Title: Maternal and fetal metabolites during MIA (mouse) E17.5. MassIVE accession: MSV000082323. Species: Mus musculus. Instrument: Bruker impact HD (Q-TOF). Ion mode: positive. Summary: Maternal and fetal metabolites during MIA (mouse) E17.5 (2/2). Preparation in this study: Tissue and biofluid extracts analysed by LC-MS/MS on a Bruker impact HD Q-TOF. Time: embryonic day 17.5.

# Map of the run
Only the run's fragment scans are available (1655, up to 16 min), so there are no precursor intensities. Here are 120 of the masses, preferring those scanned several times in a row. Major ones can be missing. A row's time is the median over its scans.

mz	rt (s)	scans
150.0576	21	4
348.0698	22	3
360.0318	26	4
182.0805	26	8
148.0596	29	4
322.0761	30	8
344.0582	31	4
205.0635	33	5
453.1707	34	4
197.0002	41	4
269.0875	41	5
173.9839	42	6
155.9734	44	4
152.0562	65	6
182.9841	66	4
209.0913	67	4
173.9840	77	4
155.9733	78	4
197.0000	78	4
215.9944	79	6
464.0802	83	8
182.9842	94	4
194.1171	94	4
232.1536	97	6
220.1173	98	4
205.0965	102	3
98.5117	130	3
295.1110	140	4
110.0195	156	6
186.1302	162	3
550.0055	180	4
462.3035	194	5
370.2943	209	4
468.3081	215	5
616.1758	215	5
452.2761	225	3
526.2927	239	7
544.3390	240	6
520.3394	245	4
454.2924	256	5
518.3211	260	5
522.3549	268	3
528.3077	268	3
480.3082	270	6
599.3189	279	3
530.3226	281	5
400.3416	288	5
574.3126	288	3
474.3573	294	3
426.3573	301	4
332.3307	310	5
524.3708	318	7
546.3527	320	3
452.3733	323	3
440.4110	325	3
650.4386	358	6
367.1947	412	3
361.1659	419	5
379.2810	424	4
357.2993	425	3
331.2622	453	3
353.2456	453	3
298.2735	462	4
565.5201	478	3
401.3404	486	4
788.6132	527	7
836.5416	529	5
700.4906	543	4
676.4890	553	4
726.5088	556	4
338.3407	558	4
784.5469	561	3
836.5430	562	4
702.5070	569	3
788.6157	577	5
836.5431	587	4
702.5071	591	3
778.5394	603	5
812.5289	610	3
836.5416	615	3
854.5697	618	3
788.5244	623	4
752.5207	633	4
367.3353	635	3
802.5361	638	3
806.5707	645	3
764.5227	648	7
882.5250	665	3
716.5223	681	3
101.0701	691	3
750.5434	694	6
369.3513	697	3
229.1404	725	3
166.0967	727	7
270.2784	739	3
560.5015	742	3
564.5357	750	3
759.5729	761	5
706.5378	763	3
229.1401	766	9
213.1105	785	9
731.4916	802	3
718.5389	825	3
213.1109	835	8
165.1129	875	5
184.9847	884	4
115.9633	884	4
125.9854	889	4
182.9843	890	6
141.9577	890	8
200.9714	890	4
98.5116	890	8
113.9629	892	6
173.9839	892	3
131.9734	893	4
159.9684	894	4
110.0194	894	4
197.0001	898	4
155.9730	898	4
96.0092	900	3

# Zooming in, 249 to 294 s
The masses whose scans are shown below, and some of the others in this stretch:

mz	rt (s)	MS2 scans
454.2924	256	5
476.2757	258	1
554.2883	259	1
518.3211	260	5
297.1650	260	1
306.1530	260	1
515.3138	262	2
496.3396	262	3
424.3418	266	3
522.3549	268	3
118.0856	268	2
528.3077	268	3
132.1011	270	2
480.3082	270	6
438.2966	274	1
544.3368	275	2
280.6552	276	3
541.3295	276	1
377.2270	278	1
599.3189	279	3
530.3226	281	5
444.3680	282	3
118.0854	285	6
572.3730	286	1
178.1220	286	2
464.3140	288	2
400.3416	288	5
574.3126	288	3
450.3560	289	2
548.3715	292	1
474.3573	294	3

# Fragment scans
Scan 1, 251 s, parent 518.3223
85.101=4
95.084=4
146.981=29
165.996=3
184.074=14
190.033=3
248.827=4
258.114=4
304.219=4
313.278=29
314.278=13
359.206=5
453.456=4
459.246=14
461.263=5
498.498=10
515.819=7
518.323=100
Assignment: Mass differences fit C3H9N to 459.246. Small ions: 85.101 C6H13+.

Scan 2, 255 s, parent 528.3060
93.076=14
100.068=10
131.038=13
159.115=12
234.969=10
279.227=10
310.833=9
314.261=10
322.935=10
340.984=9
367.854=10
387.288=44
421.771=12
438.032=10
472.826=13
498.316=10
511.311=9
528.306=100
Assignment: lysophosphatidylethanolamine; LPE 22:5; C27H46NO7P; [M+H]+. Double-bond position and branching are not determined.
Annotated peaks:
m/z 387.288 C25H39O3+ (loss of C2H8NO4P)
m/z 528.306 precursor

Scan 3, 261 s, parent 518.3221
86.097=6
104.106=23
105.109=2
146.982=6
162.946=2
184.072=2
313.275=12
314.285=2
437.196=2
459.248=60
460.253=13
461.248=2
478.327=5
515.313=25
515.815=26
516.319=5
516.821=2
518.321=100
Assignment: Probably LPC 16:0, C24H50NO7P, as [M+Na]+.
Annotated peaks:
m/z 86.097 C5H12N+
m/z 104.106 C5H14NO+
m/z 146.982 C2H5NaO4P+
m/z 313.275 C22H35N+•
m/z 459.248 C21H41NaO7P+ (loss of C3H9N)
m/z 518.321 precursor

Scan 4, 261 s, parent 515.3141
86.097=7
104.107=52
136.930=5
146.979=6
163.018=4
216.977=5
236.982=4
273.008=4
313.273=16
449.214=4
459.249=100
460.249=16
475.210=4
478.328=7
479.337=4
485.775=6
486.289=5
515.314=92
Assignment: Tentative composition C26H47N2O6S+. Another ion of the same compound would help confirm this.
Annotated peaks:
m/z 86.097 C5H12N+
m/z 104.107 C5H14NO+
m/z 313.273 C19H37O3+
m/z 459.249 C22H39N2O6S+ (loss of C4H8)
m/z 515.314 precursor

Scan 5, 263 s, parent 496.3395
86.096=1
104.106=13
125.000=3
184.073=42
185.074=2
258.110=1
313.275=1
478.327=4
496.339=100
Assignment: Comes out with scan 3, and the two masses fit one molecule, C24H50NO7P, as [M+Na]+ there and [M+H]+ here. Lipid: LPC 16:0 (C24H50NO7P, [M+H]+).
Annotated peaks:
m/z 104.106 C5H14NO+
m/z 125.000 C2H6O4P+
m/z 184.073 C5H15NO4P+
m/z 478.327 C24H49NO6P+ (loss of H2O)
m/z 496.339 precursor

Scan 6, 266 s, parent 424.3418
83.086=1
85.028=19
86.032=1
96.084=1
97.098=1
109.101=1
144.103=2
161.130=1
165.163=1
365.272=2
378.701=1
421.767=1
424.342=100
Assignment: Ion formula C25H46NO4+; adduct and structure open. Class: Fatty Acyls. This scan alone may not settle the call.
Annotated peaks:
m/z 85.028 C4H5O2+
m/z 109.101 C8H13+
m/z 165.163 C12H21+
m/z 424.342 precursor

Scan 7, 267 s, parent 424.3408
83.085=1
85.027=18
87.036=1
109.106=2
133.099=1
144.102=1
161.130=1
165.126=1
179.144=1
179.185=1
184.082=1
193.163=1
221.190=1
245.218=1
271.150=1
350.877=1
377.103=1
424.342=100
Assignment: Fragments are those of a acylcarnitine. Mass fits CAR 18:2, C25H45NO4, as [M+H]+. The chain is known only by its carbons and double bonds.
Annotated peaks:
m/z 83.085 C6H11+
m/z 144.102 C7H14NO2+
m/z 221.190 C15H25O+
m/z 424.342 precursor

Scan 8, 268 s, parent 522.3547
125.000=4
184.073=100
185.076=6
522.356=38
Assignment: Ion formula C26H53NO7P+; adduct and structure open. Class: Glycerophospholipids.
Annotated peaks:
m/z 184.073 C5H15NO4P+
m/z 522.356 precursor

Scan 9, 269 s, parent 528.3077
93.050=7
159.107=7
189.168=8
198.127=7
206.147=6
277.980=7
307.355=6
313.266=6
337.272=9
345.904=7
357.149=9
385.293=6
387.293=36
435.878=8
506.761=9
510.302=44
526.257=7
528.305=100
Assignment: Tentative composition C27H47NO7P+. This scan alone may not settle the call.

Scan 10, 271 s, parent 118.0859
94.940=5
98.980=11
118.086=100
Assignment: Tentative composition C5H12NO2+. This scan alone may not settle the call.

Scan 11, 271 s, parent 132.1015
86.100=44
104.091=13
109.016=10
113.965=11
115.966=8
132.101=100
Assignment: Ion formula C6H14NO2+; adduct and structure open.

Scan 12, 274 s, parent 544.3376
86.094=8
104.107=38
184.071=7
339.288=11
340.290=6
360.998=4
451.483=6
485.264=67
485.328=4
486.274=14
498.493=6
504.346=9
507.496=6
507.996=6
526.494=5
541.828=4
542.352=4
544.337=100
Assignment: Probably LPC 18:1, C26H52NO7P, as [M+Na]+.
Annotated peaks:
m/z 104.107 C5H14NO+
m/z 339.288 C21H39O3+
m/z 485.264 C23H43NaO7P+ (loss of C3H9N)
m/z 544.337 precursor

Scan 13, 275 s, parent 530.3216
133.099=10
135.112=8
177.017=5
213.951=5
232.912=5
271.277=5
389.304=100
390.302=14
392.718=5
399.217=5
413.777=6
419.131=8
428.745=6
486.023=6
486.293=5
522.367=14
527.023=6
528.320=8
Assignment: Level 3: LPE 22:4 | C27H48NO7P | [M+H]+. Double-bond position and branching are not determined.
Annotated peaks:
m/z 177.017 C9H5O4+
m/z 389.304 C25H41O3+ (loss of C2H8NO4P)

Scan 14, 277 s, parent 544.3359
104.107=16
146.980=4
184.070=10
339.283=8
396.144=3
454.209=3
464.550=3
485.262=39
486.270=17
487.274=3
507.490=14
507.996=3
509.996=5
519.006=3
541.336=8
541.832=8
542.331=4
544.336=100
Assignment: Probably LPC 18:1, C26H52NO7P, as [M+Na]+.
Annotated peaks:
m/z 104.107 C5H14NO+
m/z 485.262 C23H43NaO7P+ (loss of C3H9N)

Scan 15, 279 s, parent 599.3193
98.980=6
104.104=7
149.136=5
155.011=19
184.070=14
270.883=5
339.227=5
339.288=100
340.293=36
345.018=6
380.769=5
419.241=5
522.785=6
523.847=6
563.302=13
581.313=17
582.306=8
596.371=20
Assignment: Tentatively the lipid LPI 18:1 (C27H51O12P, [M+H]+). This scan alone may not settle the call.
Annotated peaks:
m/z 155.011 C3H8O5P+
m/z 339.227 C16H36O5P+
m/z 339.288 C21H39O3+
m/z 419.241 C24H35O6+

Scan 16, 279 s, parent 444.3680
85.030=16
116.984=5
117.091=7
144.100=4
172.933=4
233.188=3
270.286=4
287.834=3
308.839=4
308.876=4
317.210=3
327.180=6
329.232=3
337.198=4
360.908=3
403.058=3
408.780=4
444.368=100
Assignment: Tentative composition C25H50NO5+. Another ion of the same compound would help confirm this.

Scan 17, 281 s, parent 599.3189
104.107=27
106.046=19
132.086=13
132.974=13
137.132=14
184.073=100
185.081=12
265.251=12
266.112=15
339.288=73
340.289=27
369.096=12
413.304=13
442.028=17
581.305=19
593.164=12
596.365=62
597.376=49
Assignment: Small ions: 137.132 C10H17+, 104.107 C5H14NO+.

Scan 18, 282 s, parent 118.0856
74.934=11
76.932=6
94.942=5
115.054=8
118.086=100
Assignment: Tentative composition C5H12NO2+. This scan alone may not settle the call.

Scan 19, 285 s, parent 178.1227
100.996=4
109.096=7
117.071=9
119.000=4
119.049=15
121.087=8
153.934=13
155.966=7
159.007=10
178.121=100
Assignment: Tentative composition C11H16NO+.

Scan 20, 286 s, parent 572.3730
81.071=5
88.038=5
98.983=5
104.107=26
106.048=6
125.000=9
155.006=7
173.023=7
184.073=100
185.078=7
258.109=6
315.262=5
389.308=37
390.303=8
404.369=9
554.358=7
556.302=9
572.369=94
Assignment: lysophosphatidylcholine; LPC 22:4; C30H54NO7P; [M+H]+. The chain is known only by its carbons and double bonds.
Annotated peaks:
m/z 98.983 H4O4P+
m/z 104.107 C5H14NO+
m/z 125.000 C2H6O4P+
m/z 184.073 C5H15NO4P+
m/z 258.109 C8H21NO6P+
m/z 554.358 C30H53NO6P+ (loss of H2O)
m/z 572.369 precursor

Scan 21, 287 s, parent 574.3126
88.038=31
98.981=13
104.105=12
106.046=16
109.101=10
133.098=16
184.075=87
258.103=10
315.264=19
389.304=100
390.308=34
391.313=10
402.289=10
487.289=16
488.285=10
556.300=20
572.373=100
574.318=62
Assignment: Mass differences fit H2O to 556.300. Small ions: 109.101 C8H13+, 88.038 C3H6NO2+.

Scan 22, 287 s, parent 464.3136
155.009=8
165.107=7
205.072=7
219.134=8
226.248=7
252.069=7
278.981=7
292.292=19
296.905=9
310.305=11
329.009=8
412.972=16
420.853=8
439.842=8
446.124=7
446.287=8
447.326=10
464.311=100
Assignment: Tentative composition C23H47NO6P+. This scan alone may not settle the call.

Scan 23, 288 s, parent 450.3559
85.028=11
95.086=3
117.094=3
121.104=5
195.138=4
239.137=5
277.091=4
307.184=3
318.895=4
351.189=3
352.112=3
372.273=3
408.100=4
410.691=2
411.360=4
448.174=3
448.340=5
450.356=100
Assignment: Small ions: 85.028 C4H5O2+.

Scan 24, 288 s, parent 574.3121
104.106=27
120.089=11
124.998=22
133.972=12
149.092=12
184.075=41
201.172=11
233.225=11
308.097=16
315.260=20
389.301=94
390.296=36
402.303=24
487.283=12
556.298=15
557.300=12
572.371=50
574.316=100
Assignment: Small ions: 149.092 C5H13N2O3+, 104.106 C5H14NO+.

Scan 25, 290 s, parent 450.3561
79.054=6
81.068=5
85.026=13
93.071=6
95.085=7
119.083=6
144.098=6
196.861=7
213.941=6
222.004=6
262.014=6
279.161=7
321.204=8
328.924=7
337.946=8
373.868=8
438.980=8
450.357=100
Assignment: Small ions: 95.085 C7H11+, 79.054 C6H7+.

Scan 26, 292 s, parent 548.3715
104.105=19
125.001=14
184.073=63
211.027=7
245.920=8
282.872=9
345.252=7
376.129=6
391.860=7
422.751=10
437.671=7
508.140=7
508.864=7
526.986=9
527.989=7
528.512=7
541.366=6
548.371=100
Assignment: Probably LPC 20:2, C28H54NO7P, as [M+H]+.

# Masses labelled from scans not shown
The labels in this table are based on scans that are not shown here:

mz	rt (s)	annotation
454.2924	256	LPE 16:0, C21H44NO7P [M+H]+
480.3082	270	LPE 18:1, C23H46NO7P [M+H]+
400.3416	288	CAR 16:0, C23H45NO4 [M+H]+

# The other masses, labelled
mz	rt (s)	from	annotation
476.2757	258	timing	probably [M+Na]+ of the molecule that gives 454.2924 (LPE 16:0)
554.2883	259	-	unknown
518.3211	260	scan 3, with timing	probably [M+Na]+ of the molecule that gives 496.3396 (LPC 16:0)
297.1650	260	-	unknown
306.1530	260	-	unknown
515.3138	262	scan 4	tentatively C26H47N2O6S+
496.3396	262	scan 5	LPC 16:0, C24H50NO7P [M+H]+
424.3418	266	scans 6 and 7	CAR 18:2, C25H45NO4 [M+H]+
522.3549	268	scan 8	C26H53NO7P+
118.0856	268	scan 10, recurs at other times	tentatively C5H12NO2+ (perhaps background, or a peak's tail)
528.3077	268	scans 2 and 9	LPE 22:5, C27H46NO7P [M+H]+
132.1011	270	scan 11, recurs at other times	probably C6H14NO2+ (perhaps background, or a peak's tail)
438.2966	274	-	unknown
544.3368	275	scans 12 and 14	likely LPC 18:1, C26H52NO7P [M+Na]+
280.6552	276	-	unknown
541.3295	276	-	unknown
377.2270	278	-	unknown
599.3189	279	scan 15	tentatively LPI 18:1, C27H51O12P [M+H]+
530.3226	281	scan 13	LPE 22:4, C27H48NO7P [M+H]+
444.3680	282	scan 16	tentatively C25H50NO5+
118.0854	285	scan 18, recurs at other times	tentatively C5H12NO2+ (perhaps background, or a peak's tail)
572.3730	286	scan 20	LPC 22:4, C30H54NO7P [M+H]+
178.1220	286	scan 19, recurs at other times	tentatively C11H16NO+ (perhaps background, or a peak's tail)
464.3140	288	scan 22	tentatively C23H47NO6P+
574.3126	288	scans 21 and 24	unknown
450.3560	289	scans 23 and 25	unknown
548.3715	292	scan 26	likely LPC 20:2, C28H54NO7P [M+H]+
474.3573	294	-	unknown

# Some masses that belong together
- At 256 s, 2 masses probably come from one molecule, LPE 16:0 (C21H44NO7P): 454.2924 [M+H]+ and 476.2757 [M+Na]+.
- At 262 s, 2 masses probably come from one molecule, LPC 16:0 (C24H50NO7P): 496.3396 [M+H]+ and 518.3211 [M+Na]+.